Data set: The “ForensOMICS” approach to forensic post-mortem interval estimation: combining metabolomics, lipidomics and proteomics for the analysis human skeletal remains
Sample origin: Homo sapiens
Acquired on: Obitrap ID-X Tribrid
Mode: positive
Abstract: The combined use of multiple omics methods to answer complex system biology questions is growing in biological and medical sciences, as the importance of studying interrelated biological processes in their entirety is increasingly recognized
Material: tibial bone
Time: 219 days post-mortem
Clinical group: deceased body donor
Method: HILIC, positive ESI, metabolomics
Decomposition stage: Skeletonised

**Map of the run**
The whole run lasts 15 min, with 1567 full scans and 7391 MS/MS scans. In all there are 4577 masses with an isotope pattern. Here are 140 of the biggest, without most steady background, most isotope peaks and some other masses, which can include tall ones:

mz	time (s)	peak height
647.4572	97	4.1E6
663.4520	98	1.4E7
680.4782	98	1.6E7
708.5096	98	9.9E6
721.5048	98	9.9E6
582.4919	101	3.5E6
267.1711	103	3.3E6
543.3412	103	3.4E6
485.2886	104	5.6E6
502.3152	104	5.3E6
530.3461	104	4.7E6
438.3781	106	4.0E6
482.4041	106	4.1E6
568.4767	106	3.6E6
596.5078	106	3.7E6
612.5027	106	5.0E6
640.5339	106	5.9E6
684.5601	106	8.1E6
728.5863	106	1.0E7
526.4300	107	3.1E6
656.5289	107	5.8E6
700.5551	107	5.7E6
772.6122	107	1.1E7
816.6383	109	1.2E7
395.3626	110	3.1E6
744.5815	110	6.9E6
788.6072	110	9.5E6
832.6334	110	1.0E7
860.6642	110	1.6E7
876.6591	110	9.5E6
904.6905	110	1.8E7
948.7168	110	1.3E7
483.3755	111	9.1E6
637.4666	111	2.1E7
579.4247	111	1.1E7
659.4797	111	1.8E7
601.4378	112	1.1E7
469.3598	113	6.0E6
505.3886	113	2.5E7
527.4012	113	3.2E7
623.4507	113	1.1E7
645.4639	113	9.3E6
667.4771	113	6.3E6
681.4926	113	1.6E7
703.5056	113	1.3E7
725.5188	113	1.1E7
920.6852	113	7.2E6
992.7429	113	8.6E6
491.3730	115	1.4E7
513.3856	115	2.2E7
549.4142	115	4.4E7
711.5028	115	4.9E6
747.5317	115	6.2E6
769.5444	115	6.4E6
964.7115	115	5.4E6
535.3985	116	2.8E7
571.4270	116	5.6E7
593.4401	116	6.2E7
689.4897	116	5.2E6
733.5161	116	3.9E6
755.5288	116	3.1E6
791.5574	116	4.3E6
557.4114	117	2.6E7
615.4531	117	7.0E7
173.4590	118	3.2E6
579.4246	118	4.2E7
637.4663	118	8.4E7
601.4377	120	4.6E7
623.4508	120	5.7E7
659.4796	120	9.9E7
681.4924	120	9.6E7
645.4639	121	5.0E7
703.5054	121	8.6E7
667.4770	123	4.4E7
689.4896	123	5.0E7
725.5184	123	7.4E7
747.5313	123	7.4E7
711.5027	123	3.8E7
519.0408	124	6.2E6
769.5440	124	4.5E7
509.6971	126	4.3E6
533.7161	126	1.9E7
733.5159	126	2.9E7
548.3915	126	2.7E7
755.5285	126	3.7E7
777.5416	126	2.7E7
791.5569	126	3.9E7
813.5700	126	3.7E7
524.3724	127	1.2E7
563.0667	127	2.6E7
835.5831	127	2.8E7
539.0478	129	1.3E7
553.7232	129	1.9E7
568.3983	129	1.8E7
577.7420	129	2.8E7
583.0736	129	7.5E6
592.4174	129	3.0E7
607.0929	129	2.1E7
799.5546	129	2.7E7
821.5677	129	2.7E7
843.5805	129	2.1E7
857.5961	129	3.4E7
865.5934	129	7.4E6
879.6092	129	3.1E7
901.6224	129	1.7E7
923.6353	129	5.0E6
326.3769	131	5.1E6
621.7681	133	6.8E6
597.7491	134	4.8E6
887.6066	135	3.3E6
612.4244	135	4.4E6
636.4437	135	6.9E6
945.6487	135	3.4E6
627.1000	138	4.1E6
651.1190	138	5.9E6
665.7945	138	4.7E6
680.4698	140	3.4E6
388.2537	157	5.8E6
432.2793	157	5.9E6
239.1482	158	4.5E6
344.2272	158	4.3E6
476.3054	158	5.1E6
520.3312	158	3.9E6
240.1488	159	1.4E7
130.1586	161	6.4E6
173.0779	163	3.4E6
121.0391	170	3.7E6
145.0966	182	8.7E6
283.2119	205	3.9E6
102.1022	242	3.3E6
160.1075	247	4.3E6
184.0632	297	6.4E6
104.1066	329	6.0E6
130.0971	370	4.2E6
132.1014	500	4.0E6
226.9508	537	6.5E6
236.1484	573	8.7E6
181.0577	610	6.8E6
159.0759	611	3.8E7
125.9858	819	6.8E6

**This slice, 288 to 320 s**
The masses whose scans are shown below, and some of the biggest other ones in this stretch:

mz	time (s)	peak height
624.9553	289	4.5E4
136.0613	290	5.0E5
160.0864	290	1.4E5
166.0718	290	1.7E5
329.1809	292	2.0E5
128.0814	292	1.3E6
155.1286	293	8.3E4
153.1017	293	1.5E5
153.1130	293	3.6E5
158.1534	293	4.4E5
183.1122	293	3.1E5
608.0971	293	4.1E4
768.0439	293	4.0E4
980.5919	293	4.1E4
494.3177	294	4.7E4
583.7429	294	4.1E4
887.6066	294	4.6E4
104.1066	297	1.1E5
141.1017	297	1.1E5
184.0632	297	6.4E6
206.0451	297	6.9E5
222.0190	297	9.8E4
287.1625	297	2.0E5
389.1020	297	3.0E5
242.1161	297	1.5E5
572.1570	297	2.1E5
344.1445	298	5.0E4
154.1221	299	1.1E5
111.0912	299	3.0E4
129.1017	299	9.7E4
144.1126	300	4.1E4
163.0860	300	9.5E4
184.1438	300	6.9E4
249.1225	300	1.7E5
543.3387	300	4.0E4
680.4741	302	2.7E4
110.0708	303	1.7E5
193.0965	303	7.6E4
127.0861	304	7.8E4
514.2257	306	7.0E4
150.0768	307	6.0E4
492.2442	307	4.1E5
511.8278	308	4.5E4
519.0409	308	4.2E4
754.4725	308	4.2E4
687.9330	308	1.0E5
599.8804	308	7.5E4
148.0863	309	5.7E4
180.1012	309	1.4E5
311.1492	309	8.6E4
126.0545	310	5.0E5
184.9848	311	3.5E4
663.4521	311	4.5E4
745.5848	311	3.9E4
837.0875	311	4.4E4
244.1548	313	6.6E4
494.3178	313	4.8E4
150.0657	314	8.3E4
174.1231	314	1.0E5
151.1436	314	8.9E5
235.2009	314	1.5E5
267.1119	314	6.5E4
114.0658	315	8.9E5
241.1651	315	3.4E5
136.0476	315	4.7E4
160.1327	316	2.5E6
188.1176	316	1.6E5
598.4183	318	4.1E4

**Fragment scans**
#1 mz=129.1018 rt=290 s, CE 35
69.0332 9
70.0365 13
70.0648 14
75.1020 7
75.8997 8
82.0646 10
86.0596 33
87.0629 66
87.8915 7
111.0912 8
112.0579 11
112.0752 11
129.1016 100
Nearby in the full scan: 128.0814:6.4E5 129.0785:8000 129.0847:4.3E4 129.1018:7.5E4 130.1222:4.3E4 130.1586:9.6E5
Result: Composition C6H13N2O+; not identified further.

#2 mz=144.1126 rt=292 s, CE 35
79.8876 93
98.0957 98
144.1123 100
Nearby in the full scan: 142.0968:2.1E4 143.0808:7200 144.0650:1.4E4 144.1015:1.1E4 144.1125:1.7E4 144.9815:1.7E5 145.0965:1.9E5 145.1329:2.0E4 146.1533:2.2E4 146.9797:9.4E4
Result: Ion formula probably C6H14N3O+. This scan alone may not settle the call. The spectrum may be mixed.

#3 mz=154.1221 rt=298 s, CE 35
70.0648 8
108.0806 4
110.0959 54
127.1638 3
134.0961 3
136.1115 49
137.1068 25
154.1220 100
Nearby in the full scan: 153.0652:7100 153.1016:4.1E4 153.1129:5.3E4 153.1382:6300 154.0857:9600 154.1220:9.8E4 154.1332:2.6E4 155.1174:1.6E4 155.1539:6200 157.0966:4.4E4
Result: Ion C9H16NO+, likely [M+H]+ of C9H15NO; structure open.
Assigned peaks:
- 70.0648 C4H8N+ (loss of C5H8O)
- 108.0806 C7H10N+ (loss of C2H6O)
- 110.0959 C7H12N+ (loss of C2H4O)
- 136.1115 C9H14N+ (loss of H2O)
- 154.1220 C9H16NO+ (precursor)
Chance of each structure for C9H15NO [M+H]+:
- 2-pyrrolidin-1-ylcyclopentan-1-one, O=C1CCCC1N1CCCC1: 21%
- not listed: 79%

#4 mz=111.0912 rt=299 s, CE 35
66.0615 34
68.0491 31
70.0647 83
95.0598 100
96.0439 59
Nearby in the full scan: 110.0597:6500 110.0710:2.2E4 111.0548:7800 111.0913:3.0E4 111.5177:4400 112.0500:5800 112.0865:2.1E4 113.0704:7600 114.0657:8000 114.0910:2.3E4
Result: Composition C6H11N2+; not identified further.
Assigned peaks:
- 68.0491 C4H6N+ (loss of C2H5N)
- 70.0647 C4H8N+ (loss of C2H3N)
- 95.0598 C5H7N2+ (loss of CH4)

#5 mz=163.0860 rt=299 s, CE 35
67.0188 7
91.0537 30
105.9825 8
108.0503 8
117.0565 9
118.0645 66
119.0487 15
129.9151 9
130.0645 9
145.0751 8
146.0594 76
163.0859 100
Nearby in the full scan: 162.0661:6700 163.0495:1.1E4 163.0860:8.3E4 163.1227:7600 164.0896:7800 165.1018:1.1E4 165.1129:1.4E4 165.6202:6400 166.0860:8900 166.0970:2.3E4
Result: Composition C9H11N2O+; not identified further.
Assigned peaks:
- 91.0537 C7H7+ (loss of C2H4N2O)
- 117.0565 C8H7N+•
- 118.0645 C8H8N+ (loss of CH3NO)
- 119.0487 C8H7O+ (loss of CH4N2)
- 145.0751 C9H9N2+ (loss of H2O)
- 146.0594 C9H8NO+ (loss of NH3)
- 163.0859 C9H11N2O+ (precursor)

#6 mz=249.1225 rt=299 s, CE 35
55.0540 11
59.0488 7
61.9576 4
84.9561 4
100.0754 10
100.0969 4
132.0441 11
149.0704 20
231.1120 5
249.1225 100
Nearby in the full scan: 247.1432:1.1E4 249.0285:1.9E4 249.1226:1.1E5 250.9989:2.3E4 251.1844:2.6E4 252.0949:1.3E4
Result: Ion C13H17N2O3+, likely [M+H]+ of C13H16N2O3; structure open.
Assigned peaks:
- 55.0540 C4H7+ (loss of C9H10N2O3)
- 59.0488 C3H7O+ (loss of C10H10N2O2)
- 100.0754 C5H10NO+ (loss of C8H7NO2)
- 132.0441 C8H6NO+ (loss of C5H11NO2)
- 149.0704 C8H9N2O+ (loss of C5H8O2)
- 231.1120 C13H15N2O2+ (loss of H2O)
- 249.1225 C13H17N2O3+ (precursor)

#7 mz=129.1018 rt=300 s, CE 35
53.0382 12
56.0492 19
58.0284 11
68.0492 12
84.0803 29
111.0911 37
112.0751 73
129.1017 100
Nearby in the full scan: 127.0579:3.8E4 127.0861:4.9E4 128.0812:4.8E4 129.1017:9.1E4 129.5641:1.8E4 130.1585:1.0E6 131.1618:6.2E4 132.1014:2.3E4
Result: Composition C6H13N2O+; not identified further.
Assigned peaks:
- 53.0382 C4H5+ (loss of C2H8N2O)
- 56.0492 C3H6N+ (loss of C3H7NO)
- 58.0284 C2H4NO+ (loss of C4H9N)
- 68.0492 C4H6N+ (loss of C2H7NO)
- 84.0803 C5H10N+ (loss of CH3NO)
- 111.0911 C6H11N2+ (loss of H2O)
- 112.0751 C6H10NO+ (loss of NH3)
- 129.1017 C6H13N2O+ (precursor)

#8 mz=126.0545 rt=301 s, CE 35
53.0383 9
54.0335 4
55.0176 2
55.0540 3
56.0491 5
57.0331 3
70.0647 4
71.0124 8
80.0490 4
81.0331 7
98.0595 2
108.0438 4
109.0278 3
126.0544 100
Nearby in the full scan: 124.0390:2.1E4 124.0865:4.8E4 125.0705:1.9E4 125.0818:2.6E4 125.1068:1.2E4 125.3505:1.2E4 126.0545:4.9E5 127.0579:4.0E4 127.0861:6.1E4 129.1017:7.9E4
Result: Composition C6H8NO2+; not identified further.
Assigned peaks:
- 53.0383 C4H5+ (loss of C2H3NO2)
- 54.0335 C3H4N+ (loss of C3H4O2)
- 55.0176 C3H3O+ (loss of C3H5NO)
- 55.0540 C4H7+ (loss of C2HNO2)
- 56.0491 C3H6N+ (loss of C3H2O2)
- 57.0331 C3H5O+ (loss of C3H3NO)
- 70.0647 C4H8N+ (loss of C2O2)
- 71.0124 C3H3O2+ (loss of C3H5N)
- 80.0490 C5H6N+ (loss of CH2O2)
- 81.0331 C5H5O+ (loss of CH3NO)
- 98.0595 C5H8NO+ (loss of CO)
- 108.0438 C6H6NO+ (loss of H2O)
- 109.0278 C6H5O2+ (loss of NH3)
- 126.0544 C6H8NO2+ (precursor)

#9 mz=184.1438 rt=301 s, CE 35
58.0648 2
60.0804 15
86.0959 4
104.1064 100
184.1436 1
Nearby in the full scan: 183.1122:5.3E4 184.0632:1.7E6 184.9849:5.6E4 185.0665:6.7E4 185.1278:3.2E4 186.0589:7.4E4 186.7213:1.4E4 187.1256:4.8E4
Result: [M]+ of C9H18N3O; best candidate, uncertain: 2-(1H-imidazol-5-ylmethoxy)ethyl-trimethylazanium, C[N+](C)(C)CCOCc1cnc[nH]1. The spectrum may be mixed.
Assigned peaks:
- 60.0804 C3H10N+ (loss of C6H8N2O)
- 86.0959 C5H12N+ (loss of C4H6N2O)
- 104.1064 C5H14NO+ (loss of C4H4N2)
- 184.1436 C9H18N3O+ (precursor)
Chance of each structure for C9H18N3O [M]+:
- 2-(1H-imidazol-5-ylmethoxy)ethyl-trimethylazanium, C[N+](C)(C)CCOCc1cnc[nH]1: 53%
- not listed: 47%

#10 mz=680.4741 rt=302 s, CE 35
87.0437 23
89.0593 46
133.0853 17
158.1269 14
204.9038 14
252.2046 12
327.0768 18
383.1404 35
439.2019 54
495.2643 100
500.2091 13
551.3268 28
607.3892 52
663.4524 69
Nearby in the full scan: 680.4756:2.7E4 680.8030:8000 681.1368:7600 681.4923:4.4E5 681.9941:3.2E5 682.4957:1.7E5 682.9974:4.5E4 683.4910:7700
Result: No annotation.

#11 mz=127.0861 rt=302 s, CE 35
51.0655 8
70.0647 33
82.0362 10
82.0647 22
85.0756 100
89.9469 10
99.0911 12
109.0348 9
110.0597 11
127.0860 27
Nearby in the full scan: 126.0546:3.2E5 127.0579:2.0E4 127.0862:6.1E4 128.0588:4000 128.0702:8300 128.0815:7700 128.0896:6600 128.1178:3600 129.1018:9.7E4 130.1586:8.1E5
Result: Composition C6H11N2O+; not identified further. Possibly formed in the source.
Assigned peaks:
- 70.0647 C4H8N+ (loss of C2H3NO)
- 82.0647 C5H8N+ (loss of CH3NO)
- 85.0756 C4H9N2+ (loss of C2H2O)
- 99.0911 C5H11N2+ (loss of CO)
- 110.0597 C6H8NO+ (loss of NH3)
- 127.0860 C6H11N2O+ (precursor)

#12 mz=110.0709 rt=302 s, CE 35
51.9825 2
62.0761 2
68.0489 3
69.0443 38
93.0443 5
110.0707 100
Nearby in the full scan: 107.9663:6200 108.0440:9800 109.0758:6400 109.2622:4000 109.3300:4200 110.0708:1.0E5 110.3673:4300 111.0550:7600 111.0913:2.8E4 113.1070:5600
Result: Composition C5H8N3+; not identified further.
Assigned peaks:
- 68.0489 C4H6N+ (loss of CH2N2)
- 69.0443 C3H5N2+ (loss of C2H3N)
- 93.0443 C5H5N2+ (loss of NH3)
- 110.0707 C5H8N3+ (precursor)

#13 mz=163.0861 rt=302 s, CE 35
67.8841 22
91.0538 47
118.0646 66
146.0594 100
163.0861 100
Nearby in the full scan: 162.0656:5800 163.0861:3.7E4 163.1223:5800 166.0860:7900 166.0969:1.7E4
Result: Composition C9H11N2O+; not identified further.
Assigned peaks:
- 91.0538 C7H7+ (loss of C2H4N2O)
- 118.0646 C8H8N+ (loss of CH3NO)
- 146.0594 C9H8NO+ (loss of NH3)
- 163.0861 C9H11N2O+ (precursor)

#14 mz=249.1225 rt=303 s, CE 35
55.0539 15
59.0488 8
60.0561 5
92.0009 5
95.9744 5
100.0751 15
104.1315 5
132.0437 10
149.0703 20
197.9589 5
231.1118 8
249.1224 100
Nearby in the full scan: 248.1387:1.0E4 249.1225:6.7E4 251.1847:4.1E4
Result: Ion C13H17N2O3+, likely [M+H]+ of C13H16N2O3; structure open.
Assigned peaks:
- 55.0539 C4H7+ (loss of C9H10N2O3)
- 59.0488 C3H7O+ (loss of C10H10N2O2)
- 92.0009 C4N2O+•
- 100.0751 C5H10NO+ (loss of C8H7NO2)
- 132.0437 C8H6NO+ (loss of C5H11NO2)
- 149.0703 C8H9N2O+ (loss of C5H8O2)
- 231.1118 C13H15N2O2+ (loss of H2O)
- 249.1224 C13H17N2O3+ (precursor)

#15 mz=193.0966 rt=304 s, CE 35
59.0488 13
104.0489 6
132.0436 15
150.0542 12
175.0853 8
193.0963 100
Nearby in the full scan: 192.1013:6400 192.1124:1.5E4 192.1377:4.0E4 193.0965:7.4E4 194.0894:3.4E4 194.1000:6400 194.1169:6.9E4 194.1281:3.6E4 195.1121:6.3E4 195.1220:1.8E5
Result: Composition C10H13N2O2+; not identified further.
Assigned peaks:
- 59.0488 C3H7O+ (loss of C7H6N2O)
- 104.0489 C7H6N+ (loss of C3H7NO2)
- 132.0436 C8H6NO+ (loss of C2H7NO)
- 150.0542 C8H8NO2+ (loss of C2H5N)
- 175.0853 C10H11N2O+ (loss of H2O)
- 193.0963 C10H13N2O2+ (precursor)

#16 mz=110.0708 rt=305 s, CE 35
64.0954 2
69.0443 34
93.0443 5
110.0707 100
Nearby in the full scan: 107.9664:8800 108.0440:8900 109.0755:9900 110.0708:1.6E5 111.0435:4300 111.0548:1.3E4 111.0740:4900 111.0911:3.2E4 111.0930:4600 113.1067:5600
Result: Composition C5H8N3+; not identified further.
Assigned peaks:
- 69.0443 C3H5N2+ (loss of C2H3N)
- 93.0443 C5H5N2+ (loss of NH3)
- 110.0707 C5H8N3+ (precursor)

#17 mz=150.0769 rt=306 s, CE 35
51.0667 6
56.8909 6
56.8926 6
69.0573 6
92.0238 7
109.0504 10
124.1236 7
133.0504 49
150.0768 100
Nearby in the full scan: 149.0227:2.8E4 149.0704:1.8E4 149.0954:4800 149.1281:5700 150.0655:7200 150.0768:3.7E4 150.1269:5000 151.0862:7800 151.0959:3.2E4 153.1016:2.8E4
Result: Ion C6H8N5+, likely [M+H]+ of C6H7N5; structure open. Class: Imidazopyrimidines.
Assigned peaks:
- 92.0238 C4H2N3+ (loss of C2H6N2)
- 109.0504 C4H5N4+ (loss of C2H3N)
- 133.0504 C6H5N4+ (loss of NH3)
- 150.0768 C6H8N5+ (precursor)
Chance of each structure for C6H7N5 [M+H]+:
- 2-methyl-9H-purin-6-amine, Cc1nc(N)c2nc[nH]c2n1: 13%
- not listed: 87%

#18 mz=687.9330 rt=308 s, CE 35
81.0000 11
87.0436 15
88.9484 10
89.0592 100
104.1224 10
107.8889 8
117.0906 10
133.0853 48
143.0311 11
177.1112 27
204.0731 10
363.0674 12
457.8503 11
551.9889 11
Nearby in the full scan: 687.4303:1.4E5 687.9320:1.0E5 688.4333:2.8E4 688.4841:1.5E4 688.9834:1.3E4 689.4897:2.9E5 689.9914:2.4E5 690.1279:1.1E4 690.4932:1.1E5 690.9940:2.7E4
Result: Not annotated. The spectrum may be mixed.

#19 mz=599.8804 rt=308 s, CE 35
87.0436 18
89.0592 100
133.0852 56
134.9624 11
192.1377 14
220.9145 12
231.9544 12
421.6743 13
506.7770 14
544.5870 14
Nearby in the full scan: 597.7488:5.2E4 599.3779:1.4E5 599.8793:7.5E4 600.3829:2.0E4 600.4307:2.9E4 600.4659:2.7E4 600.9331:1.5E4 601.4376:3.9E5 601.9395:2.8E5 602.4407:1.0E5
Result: Not annotated. The spectrum may be mixed.

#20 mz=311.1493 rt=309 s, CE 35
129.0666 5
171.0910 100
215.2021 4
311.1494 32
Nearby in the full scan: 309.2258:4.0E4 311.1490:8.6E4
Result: Ion formula probably C17H19N4O2+.
Assigned peaks:
- 171.0910 C11H11N2+ (loss of C6H8N2O2)
- 311.1494 C17H19N4O2+ (precursor)

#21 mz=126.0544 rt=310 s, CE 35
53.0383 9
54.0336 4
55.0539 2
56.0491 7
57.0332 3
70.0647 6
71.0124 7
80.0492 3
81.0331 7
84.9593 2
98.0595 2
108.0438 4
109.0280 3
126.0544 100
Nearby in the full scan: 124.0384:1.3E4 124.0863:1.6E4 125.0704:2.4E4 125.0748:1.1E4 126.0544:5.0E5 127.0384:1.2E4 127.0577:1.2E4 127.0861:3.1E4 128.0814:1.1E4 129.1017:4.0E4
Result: Ion C6H8NO2+, likely [M+H]+ of C6H7NO2; structure open.
Assigned peaks:
- 53.0383 C4H5+ (loss of C2H3NO2)
- 54.0336 C3H4N+ (loss of C3H4O2)
- 55.0539 C4H7+ (loss of C2HNO2)
- 56.0491 C3H6N+ (loss of C3H2O2)
- 57.0332 C3H5O+ (loss of C3H3NO)
- 70.0647 C4H8N+ (loss of C2O2)
- 71.0124 C3H3O2+ (loss of C3H5N)
- 80.0492 C5H6N+ (loss of CH2O2)
- 81.0331 C5H5O+ (loss of CH3NO)
- 98.0595 C5H8NO+ (loss of CO)
- 108.0438 C6H6NO+ (loss of H2O)
- 109.0280 C6H5O2+ (loss of NH3)
- 126.0544 C6H8NO2+ (precursor)
Chance of each structure for C6H7NO2 [M+H]+:
- 2-methyl-4H-1,4-oxazepin-5-one, CC1=CNC(=O)C=CO1: 6%
- Cc1occc(=O)c1N (in silico): 4%
- Cc1c(N)occc1=O (in silico): 3%
- not listed: 87%

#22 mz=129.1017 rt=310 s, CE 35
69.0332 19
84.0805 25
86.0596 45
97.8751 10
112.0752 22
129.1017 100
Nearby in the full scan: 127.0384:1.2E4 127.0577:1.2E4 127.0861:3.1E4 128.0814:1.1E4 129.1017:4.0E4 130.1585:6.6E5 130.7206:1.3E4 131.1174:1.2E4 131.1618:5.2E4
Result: Composition C6H13N2O+; not identified further.
Assigned peaks:
- 69.0332 C4H5O+ (loss of C2H8N2)
- 84.0805 C5H10N+ (loss of CH3NO)
- 86.0596 C4H8NO+ (loss of C2H5N)
- 112.0752 C6H10NO+ (loss of NH3)
- 129.1017 C6H13N2O+ (precursor)

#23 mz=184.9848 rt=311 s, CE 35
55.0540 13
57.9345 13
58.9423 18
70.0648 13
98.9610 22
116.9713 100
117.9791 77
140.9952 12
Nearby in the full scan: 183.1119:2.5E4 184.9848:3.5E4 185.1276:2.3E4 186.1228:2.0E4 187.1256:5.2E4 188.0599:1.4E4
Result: Likely inorganic or metal-containing ion.

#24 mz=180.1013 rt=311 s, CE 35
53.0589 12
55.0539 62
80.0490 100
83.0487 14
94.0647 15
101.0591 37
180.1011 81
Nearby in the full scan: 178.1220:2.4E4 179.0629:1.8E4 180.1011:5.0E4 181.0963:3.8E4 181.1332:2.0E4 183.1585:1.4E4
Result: Composition C10H14NO2+; not identified further.
Assigned peaks:
- 55.0539 C4H7+ (loss of C6H7NO2)
- 80.0490 C5H6N+ (loss of C5H8O2)
- 83.0487 C5H7O+ (loss of C5H7NO)
- 94.0647 C6H8N+ (loss of C4H6O2)
- 101.0591 C5H9O2+ (loss of C5H5N)
- 180.1011 C10H14NO2+ (precursor)
Chance of each structure for C10H14NO2 [M]+:
- carboxybutylpyridinium, O=C(O)CCCC[n+]1ccccc1: 29%
- not listed: 71%

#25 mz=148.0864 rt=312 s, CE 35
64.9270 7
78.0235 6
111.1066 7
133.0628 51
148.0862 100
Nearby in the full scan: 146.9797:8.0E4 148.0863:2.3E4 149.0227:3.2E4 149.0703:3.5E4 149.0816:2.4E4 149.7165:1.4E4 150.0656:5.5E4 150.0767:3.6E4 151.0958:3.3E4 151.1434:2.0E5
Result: Ion C8H10N3+, likely [M+H]+ of C8H9N3; structure open.
Assigned peaks:
- 133.0628 C7H7N3+•
- 148.0862 C8H10N3+ (precursor)

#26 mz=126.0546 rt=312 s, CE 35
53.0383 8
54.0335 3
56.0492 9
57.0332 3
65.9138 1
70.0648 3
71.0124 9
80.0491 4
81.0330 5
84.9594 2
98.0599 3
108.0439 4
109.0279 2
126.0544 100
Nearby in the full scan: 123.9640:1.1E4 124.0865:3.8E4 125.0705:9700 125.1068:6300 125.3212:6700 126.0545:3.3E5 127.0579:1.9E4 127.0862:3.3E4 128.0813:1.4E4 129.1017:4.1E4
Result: Ion C6H8NO2+, likely [M+H]+ of C6H7NO2; structure open.
Assigned peaks:
- 53.0383 C4H5+ (loss of C2H3NO2)
- 54.0335 C3H4N+ (loss of C3H4O2)
- 56.0492 C3H6N+ (loss of C3H2O2)
- 57.0332 C3H5O+ (loss of C3H3NO)
- 70.0648 C4H8N+ (loss of C2O2)
- 71.0124 C3H3O2+ (loss of C3H5N)
- 80.0491 C5H6N+ (loss of CH2O2)
- 81.0330 C5H5O+ (loss of CH3NO)
- 98.0599 C5H8NO+ (loss of CO)
- 108.0439 C6H6NO+ (loss of H2O)
- 109.0279 C6H5O2+ (loss of NH3)
- 126.0544 C6H8NO2+ (precursor)
Chance of each structure for C6H7NO2 [M+H]+:
- 2-methyl-4H-1,4-oxazepin-5-one, CC1=CNC(=O)C=CO1: 6%
- Cc1occc(=O)c1N (in silico): 4%
- Cc1c(N)occc1=O (in silico): 3%
- not listed: 87%

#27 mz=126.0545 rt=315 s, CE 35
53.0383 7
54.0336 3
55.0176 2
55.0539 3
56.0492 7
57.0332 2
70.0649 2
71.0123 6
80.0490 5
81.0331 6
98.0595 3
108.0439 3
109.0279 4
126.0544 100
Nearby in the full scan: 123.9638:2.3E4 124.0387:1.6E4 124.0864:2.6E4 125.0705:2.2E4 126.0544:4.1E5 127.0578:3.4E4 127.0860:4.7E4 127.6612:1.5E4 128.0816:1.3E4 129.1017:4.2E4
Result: Ion C6H8NO2+, likely [M+H]+ of C6H7NO2; structure open.
Assigned peaks:
- 53.0383 C4H5+ (loss of C2H3NO2)
- 54.0336 C3H4N+ (loss of C3H4O2)
- 55.0176 C3H3O+ (loss of C3H5NO)
- 55.0539 C4H7+ (loss of C2HNO2)
- 56.0492 C3H6N+ (loss of C3H2O2)
- 57.0332 C3H5O+ (loss of C3H3NO)
- 70.0649 C4H8N+ (loss of C2O2)
- 71.0123 C3H3O2+ (loss of C3H5N)
- 80.0490 C5H6N+ (loss of CH2O2)
- 81.0331 C5H5O+ (loss of CH3NO)
- 98.0595 C5H8NO+ (loss of CO)
- 108.0439 C6H6NO+ (loss of H2O)
- 109.0279 C6H5O2+ (loss of NH3)
- 126.0544 C6H8NO2+ (precursor)
Chance of each structure for C6H7NO2 [M+H]+:
- 2-methyl-4H-1,4-oxazepin-5-one, CC1=CNC(=O)C=CO1: 6%
- Cc1occc(=O)c1N (in silico): 4%
- Cc1c(N)occc1=O (in silico): 3%
- not listed: 87%

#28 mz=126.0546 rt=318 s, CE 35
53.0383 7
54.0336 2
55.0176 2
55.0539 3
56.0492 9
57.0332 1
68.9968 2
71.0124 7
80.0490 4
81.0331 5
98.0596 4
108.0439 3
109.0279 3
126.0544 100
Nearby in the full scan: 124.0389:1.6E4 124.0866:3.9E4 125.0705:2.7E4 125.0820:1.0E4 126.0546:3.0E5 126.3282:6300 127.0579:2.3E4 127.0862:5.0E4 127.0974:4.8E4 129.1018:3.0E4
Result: Ion C6H8NO2+, likely [M+H]+ of C6H7NO2; structure open.
Assigned peaks:
- 53.0383 C4H5+ (loss of C2H3NO2)
- 54.0336 C3H4N+ (loss of C3H4O2)
- 55.0176 C3H3O+ (loss of C3H5NO)
- 55.0539 C4H7+ (loss of C2HNO2)
- 56.0492 C3H6N+ (loss of C3H2O2)
- 57.0332 C3H5O+ (loss of C3H3NO)
- 68.9968 C3HO2+ (loss of C3H7N)
- 71.0124 C3H3O2+ (loss of C3H5N)
- 80.0490 C5H6N+ (loss of CH2O2)
- 81.0331 C5H5O+ (loss of CH3NO)
- 98.0596 C5H8NO+ (loss of CO)
- 108.0439 C6H6NO+ (loss of H2O)
- 109.0279 C6H5O2+ (loss of NH3)
- 126.0544 C6H8NO2+ (precursor)
Chance of each structure for C6H7NO2 [M+H]+:
- 2-methyl-4H-1,4-oxazepin-5-one, CC1=CNC(=O)C=CO1: 6%
- Cc1occc(=O)c1N (in silico): 4%
- Cc1c(N)occc1=O (in silico): 3%
- not listed: 87%

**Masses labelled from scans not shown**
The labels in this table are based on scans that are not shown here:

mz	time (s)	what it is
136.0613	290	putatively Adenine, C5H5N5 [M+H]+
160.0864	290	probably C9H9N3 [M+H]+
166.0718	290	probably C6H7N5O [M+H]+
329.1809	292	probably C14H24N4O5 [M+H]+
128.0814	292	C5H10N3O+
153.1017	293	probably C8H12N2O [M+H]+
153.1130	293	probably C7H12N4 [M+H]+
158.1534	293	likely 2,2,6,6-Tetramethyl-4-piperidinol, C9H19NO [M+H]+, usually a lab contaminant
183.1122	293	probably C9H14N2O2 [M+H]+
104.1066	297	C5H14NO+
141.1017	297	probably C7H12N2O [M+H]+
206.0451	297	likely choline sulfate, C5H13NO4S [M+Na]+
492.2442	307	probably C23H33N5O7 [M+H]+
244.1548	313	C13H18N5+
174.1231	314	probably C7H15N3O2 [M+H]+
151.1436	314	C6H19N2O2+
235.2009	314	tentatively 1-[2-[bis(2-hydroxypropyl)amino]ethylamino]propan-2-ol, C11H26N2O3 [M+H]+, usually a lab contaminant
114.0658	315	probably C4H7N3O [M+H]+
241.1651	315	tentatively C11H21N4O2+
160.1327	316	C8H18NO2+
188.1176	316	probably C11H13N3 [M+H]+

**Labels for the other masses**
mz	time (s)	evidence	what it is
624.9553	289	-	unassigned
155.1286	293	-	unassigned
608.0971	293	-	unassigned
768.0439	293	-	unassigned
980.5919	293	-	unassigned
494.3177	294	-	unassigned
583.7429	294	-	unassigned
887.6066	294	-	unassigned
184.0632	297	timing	probably [M+H]+ of the molecule that gives 206.0451 (likely choline sulfate)
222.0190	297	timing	probably [M+K]+ of the molecule that gives 206.0451 (likely choline sulfate)
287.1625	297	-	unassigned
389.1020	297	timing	probably [2M+Na]+ of the molecule that gives 206.0451 (likely choline sulfate)
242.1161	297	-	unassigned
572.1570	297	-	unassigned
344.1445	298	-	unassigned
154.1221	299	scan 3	probably C9H15NO [M+H]+
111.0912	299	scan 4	C6H11N2+
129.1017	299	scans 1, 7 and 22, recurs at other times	probably C6H13N2O+ (perhaps background, or a peak's tail)
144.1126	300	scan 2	tentatively C6H14N3O+ (the spectrum may be mixed)
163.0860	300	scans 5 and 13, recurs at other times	C9H11N2O+ (perhaps background, or a peak's tail)
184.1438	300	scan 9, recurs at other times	tentatively 2-(1H-imidazol-5-ylmethoxy)ethyl-trimethylazanium, C9H18N3O [M]+ (the spectrum may be mixed) (perhaps background, or a peak's tail)
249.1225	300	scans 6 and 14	probably C13H16N2O3 [M+H]+
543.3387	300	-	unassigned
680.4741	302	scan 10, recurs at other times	unassigned (perhaps background, or a peak's tail)
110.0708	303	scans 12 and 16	C5H8N3+
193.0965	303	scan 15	C10H13N2O2+
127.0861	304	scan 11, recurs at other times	C6H11N2O+ (perhaps background, or a peak's tail)
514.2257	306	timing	probably [M+Na]+ of the molecule that gives 492.2442 (C23H33N5O7)
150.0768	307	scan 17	probably C6H7N5 [M+H]+
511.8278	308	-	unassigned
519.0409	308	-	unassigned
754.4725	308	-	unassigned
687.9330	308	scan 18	unassigned
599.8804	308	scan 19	unassigned
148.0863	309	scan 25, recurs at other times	probably C8H9N3 [M+H]+ (perhaps background, or a peak's tail)
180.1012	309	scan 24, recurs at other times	C10H14NO2+ (perhaps background, or a peak's tail)
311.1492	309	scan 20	tentatively C17H19N4O2+
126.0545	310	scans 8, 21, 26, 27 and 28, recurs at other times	probably C6H7NO2 [M+H]+ (perhaps background, or a peak's tail)
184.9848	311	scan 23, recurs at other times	probably an inorganic or metal-containing ion (perhaps background, or a peak's tail)
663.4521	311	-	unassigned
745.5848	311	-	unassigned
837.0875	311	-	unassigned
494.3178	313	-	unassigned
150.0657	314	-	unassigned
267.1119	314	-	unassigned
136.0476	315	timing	probably [M+Na]+ of the molecule that gives 114.0658 (C4H7N3O)
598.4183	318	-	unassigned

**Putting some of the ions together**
- At 297 s, 4 masses probably come from one molecule, likely choline sulfate (C5H13NO4S): 206.0451 [M+Na]+, 184.0632 [M+H]+, 222.0190 [M+K]+ and 389.1020 [2M+Na]+.
- At 307 s, 2 masses probably come from one molecule, C23H33N5O7: 492.2442 [M+H]+ and 514.2257 [M+Na]+.
- At 315 s, 2 masses probably come from one molecule, C4H7N3O: 114.0658 [M+H]+ and 136.0476 [M+Na]+.